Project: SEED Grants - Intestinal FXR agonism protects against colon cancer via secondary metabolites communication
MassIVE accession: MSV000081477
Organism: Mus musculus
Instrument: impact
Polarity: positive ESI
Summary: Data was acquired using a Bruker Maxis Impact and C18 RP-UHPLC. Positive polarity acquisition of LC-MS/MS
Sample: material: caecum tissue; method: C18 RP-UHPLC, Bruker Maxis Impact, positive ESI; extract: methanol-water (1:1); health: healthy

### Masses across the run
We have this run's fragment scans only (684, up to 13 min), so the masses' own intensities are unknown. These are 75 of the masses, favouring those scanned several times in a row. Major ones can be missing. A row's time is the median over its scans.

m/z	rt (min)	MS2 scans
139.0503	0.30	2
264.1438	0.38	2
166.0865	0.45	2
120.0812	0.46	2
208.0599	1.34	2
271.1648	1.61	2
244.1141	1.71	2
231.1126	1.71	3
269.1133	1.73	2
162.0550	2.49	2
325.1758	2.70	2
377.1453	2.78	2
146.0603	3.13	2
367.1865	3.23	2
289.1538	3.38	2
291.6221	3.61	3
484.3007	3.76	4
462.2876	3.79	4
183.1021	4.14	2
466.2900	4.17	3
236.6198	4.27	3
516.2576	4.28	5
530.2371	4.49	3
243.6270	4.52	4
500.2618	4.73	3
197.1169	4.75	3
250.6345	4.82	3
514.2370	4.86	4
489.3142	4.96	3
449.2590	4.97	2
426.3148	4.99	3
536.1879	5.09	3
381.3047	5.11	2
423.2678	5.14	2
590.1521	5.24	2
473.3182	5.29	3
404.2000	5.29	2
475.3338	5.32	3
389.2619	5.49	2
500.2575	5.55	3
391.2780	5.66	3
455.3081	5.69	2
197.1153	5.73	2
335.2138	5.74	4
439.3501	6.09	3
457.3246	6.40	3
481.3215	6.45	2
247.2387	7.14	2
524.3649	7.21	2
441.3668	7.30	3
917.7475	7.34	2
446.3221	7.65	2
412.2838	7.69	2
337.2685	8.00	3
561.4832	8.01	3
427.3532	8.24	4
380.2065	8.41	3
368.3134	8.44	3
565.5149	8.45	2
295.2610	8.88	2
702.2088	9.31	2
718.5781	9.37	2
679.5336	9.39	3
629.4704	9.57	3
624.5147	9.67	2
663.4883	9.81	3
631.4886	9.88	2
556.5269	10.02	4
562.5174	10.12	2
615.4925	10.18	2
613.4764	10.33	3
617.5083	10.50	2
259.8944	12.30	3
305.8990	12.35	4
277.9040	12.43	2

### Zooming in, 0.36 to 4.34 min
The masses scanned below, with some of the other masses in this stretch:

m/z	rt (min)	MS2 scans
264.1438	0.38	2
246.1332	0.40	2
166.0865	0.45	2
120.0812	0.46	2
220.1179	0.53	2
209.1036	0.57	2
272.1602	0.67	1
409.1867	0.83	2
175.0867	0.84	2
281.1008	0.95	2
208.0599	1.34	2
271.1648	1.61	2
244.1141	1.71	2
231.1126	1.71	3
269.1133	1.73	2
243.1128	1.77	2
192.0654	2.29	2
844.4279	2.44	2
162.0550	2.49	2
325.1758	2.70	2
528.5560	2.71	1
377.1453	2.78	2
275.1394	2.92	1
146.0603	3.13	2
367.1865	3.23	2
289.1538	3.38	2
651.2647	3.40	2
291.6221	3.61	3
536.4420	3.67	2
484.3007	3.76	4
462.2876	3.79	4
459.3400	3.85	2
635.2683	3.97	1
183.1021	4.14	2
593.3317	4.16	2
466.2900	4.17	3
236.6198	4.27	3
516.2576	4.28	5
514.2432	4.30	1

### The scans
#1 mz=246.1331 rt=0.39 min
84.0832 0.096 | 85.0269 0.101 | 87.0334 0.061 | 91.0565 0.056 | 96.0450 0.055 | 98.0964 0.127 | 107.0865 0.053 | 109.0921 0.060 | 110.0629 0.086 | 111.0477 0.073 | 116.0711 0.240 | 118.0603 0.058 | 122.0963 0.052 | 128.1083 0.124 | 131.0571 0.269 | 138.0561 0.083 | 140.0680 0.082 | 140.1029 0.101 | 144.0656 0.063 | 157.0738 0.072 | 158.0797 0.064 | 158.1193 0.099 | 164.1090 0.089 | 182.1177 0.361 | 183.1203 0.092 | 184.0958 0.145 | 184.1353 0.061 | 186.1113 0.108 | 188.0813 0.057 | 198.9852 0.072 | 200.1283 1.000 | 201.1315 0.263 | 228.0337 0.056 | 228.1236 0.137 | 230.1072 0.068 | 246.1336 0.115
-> Composition C11H20NO5+; not identified further. (p = 0.99).
Peak formulas, by exact mass:
  246.1336: C11H20NO5+ (precursor)
  228.1236: C11H18NO4+
  200.1283: C10H18NO3+
  186.1113: C9H16NO3+
  184.0958: C9H14NO3+
  182.1177: C10H16NO2+
  144.0656: C6H10NO3+
  122.0963: C8H12N+
  116.0711: C5H10NO2+
  107.0865: C8H11+
  98.0964: C6H12N+
  96.0450: C5H6NO+
Structure candidates for C11H19NO5 [M+H]+, most likely first:
  CC(C)CC(C(=O)O)N1CC(O)CC1C(=O)O: 11%
  something else: 89%

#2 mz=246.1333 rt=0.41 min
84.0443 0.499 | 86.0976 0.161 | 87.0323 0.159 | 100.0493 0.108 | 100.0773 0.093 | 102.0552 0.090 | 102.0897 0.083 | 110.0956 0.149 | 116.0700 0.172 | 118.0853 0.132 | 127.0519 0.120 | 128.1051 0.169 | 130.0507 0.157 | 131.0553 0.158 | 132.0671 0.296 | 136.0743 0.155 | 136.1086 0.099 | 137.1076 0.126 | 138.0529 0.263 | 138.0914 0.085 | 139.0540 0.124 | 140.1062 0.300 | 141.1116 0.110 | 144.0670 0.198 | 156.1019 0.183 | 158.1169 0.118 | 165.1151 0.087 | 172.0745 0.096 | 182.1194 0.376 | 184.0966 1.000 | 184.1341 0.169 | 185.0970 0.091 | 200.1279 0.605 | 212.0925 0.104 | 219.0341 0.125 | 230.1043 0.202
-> [M+H]+ of C11H19NO5; a weak lead is CC(C)CC(C(=O)O)N1CC(O)CC1C(=O)O or something close to it. (p = 0.54). Likely class: Carboxylic acids and derivatives.
Peak formulas, by exact mass:
  212.0925: C10H14NO4+
  200.1279: C10H18NO3+
  184.1341: C10H18NO2+
  184.0966: C9H14NO3+
  158.1169: C8H16NO2+
  156.1019: C8H14NO2+
  140.1062: C8H14NO+
  138.0914: C8H12NO+
  130.0507: C5H8NO3+
  118.0853: C5H12NO2+
  116.0700: C5H10NO2+
  110.0956: C7H12N+
  102.0552: C4H8NO2+
  86.0976: C5H12N+
  84.0443: C4H6NO+

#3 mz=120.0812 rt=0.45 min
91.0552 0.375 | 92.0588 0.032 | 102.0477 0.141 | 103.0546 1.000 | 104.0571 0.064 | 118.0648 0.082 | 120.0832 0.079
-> Composition C8H10N+; not identified further. This scan alone may not settle the call. (p = 0.98).
Peak formulas, by exact mass:
  103.0546: C8H7+
  91.0552: C7H7+

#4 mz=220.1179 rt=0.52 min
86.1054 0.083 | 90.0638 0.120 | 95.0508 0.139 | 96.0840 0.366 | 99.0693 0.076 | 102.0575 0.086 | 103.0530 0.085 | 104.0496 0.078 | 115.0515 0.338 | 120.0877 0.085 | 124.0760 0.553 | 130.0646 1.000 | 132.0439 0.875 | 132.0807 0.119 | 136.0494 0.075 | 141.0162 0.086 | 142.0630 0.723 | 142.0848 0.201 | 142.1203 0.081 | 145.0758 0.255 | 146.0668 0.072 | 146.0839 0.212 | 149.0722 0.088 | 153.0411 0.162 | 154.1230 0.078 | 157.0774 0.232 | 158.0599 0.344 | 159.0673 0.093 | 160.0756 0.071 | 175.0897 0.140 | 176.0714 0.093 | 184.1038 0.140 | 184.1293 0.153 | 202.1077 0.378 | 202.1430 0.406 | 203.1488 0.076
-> [M+H]+ of C9H17NO5, probably pantothenic acid, CC(C)(CO)C(O)C(=O)NCCC(=O)O. This scan alone may not settle the call. (p = 0.75).
Peak formulas, by exact mass:
  202.1077: C9H16NO4+
  132.0439: C8H6NO+
  130.0646: C9H8N+
  124.0760: C7H10NO+
  104.0496: C7H6N+
Structure candidates for C9H17NO5 [M+H]+, most likely first:
  pantothenic acid, CC(C)(CO)C(O)C(=O)NCCC(=O)O: 75%
  something else: 25%

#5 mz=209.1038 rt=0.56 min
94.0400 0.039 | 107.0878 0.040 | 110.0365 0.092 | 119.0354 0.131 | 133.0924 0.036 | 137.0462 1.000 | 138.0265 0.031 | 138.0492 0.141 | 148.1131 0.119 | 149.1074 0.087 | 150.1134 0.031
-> Likely formula C9H12N4O2 ([M+H]+, ion C9H13N4O2+). (p = 0.93).
Peak formulas, by exact mass:
  137.0462: C5H5N4O+
  119.0354: C5H3N4+

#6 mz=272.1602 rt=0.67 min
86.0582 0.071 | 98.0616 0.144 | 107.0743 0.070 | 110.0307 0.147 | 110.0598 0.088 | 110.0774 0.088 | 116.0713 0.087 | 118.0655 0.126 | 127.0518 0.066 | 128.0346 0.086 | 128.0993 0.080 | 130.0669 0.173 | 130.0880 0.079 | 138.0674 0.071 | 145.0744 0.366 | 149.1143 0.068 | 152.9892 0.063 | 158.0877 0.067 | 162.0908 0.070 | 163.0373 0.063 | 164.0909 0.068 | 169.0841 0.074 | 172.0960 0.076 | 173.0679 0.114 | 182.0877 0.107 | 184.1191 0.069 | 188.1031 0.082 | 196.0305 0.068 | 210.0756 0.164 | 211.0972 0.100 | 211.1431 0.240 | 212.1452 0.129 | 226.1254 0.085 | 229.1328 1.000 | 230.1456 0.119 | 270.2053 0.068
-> Fragments with one fitting formula: 128.0346 C5H6NO3+, 116.0713 C5H10NO2+.

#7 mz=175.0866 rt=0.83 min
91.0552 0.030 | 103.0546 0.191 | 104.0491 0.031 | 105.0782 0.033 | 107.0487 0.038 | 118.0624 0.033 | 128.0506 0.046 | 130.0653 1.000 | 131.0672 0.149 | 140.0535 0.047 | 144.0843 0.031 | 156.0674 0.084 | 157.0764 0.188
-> Likely formula C10H10N2O ([M+H]+, ion C10H11N2O+). (p = 0.98).
Peak formulas, by exact mass:
  157.0764: C10H9N2+
  130.0653: C9H8N+
  128.0506: C9H6N+
  103.0546: C8H7+
Structure candidates for C10H10N2O [M+H]+, most likely first:
  2-amino-1-(1H-indol-3-yl)ethanone, NCC(=O)c1c[nH]c2ccccc12: 16%
  something else: 84%

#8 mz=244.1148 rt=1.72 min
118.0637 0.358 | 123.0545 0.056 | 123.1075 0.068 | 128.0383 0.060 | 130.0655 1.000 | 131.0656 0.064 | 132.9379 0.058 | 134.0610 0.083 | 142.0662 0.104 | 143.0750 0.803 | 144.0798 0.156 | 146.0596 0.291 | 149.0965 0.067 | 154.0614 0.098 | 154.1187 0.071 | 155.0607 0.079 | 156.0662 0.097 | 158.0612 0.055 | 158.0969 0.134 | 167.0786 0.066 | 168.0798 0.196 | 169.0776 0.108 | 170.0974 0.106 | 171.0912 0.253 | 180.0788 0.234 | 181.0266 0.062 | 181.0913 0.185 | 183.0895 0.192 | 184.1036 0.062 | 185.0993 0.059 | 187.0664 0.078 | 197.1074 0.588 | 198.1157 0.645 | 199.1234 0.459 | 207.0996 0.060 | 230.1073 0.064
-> Fragments with one fitting formula: 170.0974 C12H12N+, 158.0969 C11H12N+, 142.0662 C10H8N+, 130.0655 C9H8N+. Commonly read as 130.0655 (indole methylene), though other structures fit.

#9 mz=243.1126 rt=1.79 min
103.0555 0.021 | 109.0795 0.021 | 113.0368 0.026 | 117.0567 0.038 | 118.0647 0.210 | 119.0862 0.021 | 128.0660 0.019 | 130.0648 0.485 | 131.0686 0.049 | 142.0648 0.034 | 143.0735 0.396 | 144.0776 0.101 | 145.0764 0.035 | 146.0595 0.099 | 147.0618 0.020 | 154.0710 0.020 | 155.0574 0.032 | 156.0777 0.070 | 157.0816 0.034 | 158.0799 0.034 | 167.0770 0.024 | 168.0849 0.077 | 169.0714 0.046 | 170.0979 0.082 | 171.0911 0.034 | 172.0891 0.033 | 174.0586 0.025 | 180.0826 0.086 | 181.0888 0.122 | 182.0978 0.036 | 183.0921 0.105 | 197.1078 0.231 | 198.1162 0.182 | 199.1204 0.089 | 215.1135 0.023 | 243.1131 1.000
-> Composition C14H15N2O2+; not identified further. (p = 0.99).
Peak formulas, by exact mass:
  243.1131: C14H15N2O2+ (precursor)
  198.1162: C13H14N2+•
  197.1078: C13H13N2+
  183.0921: C12H11N2+
  182.0978: C13H12N+
  181.0888: C13H11N+•
  171.0911: C11H11N2+
  146.0595: C9H8NO+
  143.0735: C10H9N+•
  142.0648: C10H8N+
  130.0648: C9H8N+
  119.0862: C9H11+
  118.0647: C8H8N+

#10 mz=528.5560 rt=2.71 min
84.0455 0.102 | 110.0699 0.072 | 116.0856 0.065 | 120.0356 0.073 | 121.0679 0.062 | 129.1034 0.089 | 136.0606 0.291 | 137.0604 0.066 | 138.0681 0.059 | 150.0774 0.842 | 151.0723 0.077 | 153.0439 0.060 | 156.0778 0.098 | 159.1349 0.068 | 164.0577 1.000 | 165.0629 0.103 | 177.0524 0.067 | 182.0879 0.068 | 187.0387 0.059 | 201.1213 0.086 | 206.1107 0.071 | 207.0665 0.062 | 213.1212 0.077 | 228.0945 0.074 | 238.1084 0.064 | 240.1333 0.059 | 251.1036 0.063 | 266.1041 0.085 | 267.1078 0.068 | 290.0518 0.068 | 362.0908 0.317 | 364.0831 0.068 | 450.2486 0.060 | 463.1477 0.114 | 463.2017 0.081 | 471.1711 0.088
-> Fragments with one fitting formula: 129.1034 C6H13N2O+, 84.0455 C4H6NO+.

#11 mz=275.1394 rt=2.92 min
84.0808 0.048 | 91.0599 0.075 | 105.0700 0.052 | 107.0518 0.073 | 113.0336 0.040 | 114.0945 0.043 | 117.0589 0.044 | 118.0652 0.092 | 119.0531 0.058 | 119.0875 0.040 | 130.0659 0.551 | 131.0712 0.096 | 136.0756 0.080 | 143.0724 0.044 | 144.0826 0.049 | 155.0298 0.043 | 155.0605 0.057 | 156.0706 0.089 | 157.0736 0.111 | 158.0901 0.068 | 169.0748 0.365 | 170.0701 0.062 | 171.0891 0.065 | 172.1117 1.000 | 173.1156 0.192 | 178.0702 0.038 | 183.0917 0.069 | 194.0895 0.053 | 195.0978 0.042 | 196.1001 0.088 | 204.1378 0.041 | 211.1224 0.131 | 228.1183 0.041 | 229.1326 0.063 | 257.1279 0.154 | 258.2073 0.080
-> Likely formula C15H18N2O3 ([M+H]+, ion C15H19N2O3+). (p = 0.80).
Peak formulas, by exact mass:
  257.1279: C15H17N2O2+
  229.1326: C14H17N2O+
  211.1224: C14H15N2+
  204.1378: C13H18NO+
  183.0917: C12H11N2+
  172.1117: C12H14N+
  169.0748: C11H9N2+
  155.0605: C10H7N2+
  136.0756: C8H10NO+
  130.0659: C9H8N+
  118.0652: C8H8N+
  105.0700: C8H9+
  84.0808: C5H10N+

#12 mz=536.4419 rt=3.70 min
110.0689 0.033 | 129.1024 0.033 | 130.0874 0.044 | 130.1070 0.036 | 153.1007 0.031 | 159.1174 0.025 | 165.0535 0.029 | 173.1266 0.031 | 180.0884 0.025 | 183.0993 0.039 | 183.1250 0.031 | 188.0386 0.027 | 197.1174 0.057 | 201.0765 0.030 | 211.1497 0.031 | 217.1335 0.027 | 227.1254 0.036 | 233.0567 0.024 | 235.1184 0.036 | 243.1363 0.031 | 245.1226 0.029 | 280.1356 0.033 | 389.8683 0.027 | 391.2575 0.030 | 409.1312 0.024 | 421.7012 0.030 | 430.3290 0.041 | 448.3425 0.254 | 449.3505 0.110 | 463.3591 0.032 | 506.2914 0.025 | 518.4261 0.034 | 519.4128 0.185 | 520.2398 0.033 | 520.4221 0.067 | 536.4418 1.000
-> Likely formula C31H57N3O4 ([M+H]+, ion C31H58N3O4+). (p = 0.92).
Peak formulas, by exact mass:
  536.4418: C31H58N3O4+ (precursor)
  520.4221: C31H56N2O4+•
  519.4128: C31H55N2O4+
  449.3505: C27H47NO4+•
  448.3425: C27H46NO4+
  227.1254: C10H17N3O3+•
  217.1335: C13H17N2O+
  211.1497: C16H19+
  197.1174: C11H17O3+
  183.0993: C8H13N3O2+•
  159.1174: C12H15+
  130.0874: C6H12NO2+
  129.1024: C6H13N2O+
Structure candidates for C31H57N3O4 [M+H]+, most likely first:
  CC(CCC(=O)NCCCNCCCCN)C1CCC2C3C(O)C(O)C4CC(O)CCC4(C)C3CCC12C (in silico): 14%
  CC(CCC(=O)NCCCCNCCCN)C1CCC2C3C(O)C(O)C4CC(O)CCC4(C)C3CCC12C (in silico): 6%
  something else: 80%

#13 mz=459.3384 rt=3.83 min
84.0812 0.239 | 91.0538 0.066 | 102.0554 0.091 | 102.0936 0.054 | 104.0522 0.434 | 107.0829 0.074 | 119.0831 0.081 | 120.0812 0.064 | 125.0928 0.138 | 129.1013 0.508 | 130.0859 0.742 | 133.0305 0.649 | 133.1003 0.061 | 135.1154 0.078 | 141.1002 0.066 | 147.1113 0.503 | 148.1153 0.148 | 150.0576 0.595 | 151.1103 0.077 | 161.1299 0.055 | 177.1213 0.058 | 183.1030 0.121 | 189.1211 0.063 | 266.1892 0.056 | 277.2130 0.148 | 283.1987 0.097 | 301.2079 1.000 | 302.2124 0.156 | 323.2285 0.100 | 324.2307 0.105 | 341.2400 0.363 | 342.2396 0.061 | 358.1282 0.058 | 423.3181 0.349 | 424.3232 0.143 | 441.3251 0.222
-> Mass differences fit 2 H2O to 423.3181. Fragments with one fitting formula: 120.0812 C8H10N+, 102.0554 C4H8NO2+, 91.0538 C7H7+, 84.0812 C5H10N+. Commonly read as 84.0812 (lysine or pipecolate immonium), though other structures fit.

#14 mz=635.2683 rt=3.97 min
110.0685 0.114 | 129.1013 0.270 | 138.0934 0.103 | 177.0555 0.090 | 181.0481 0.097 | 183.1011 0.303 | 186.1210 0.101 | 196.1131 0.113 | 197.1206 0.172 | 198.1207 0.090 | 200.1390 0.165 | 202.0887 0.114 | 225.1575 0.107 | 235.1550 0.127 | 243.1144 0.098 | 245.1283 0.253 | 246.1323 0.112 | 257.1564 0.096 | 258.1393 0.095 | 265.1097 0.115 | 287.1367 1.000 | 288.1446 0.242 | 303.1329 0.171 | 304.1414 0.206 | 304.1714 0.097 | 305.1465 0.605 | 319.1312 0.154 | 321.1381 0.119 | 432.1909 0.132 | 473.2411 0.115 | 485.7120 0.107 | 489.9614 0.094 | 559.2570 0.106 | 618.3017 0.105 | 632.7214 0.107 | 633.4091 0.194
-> Likely formula C33H38N4O9 ([M+H]+, ion C33H39N4O9+). This scan alone may not settle the call. (p = 0.71).
Peak formulas, by exact mass:
  559.2570: C31H35N4O6+
  432.1909: C25H26N3O4+
  305.1465: C11H21N4O6+
  304.1714: C21H22NO+
  303.1329: C16H19N2O4+
  288.1446: C13H22NO6+
  245.1283: C14H17N2O2+
  243.1144: C14H15N2O2+
  200.1390: C9H18N3O2+
  197.1206: C14H15N+•
  196.1131: C14H14N+
  183.1011: C10H15O3+
  177.0555: C10H9O3+
  129.1013: C6H13N2O+

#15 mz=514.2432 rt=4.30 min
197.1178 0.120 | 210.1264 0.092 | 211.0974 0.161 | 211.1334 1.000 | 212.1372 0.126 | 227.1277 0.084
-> Candidate ion formulas, none certain: C26H37NNaO8+, score 0.10.

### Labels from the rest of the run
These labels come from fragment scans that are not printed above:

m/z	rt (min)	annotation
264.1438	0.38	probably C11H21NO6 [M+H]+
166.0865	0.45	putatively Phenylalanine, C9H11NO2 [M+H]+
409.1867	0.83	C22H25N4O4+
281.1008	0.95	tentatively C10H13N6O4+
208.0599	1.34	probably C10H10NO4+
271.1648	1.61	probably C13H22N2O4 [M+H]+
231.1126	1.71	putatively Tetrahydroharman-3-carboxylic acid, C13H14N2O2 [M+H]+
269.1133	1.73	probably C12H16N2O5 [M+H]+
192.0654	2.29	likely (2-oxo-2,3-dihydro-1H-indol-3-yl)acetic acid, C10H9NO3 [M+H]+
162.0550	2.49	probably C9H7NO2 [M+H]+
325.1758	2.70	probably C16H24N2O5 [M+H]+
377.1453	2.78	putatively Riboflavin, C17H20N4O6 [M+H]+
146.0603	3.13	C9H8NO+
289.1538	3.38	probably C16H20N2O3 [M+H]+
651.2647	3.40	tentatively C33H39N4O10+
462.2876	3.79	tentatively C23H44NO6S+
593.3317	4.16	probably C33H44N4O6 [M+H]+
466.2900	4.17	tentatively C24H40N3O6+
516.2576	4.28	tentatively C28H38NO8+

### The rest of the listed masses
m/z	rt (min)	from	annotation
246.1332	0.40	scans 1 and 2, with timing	tentatively CC(C)CC(C(=O)O)N1CC(O)CC1C(=O)O or an isomer, C11H19NO5 [M+H]+, though it may just be [M+H-H2O]+ of the molecule that gives 264.1438 (C11H21NO6)
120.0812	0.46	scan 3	probably C8H10N+
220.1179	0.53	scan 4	likely pantothenic acid, C9H17NO5 [M+H]+
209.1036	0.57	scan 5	probably C9H12N4O2 [M+H]+
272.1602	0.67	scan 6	unassigned
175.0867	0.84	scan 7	probably C10H10N2O [M+H]+
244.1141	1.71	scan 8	unassigned
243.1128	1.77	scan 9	C14H15N2O2+
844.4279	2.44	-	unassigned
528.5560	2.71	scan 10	unassigned
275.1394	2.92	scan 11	probably C15H18N2O3 [M+H]+
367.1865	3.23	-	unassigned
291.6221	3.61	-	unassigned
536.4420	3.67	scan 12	probably C31H57N3O4 [M+H]+
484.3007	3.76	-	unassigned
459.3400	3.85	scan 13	unassigned
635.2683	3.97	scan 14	probably C33H38N4O9 [M+H]+
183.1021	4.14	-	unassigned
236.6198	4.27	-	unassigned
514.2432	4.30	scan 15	unassigned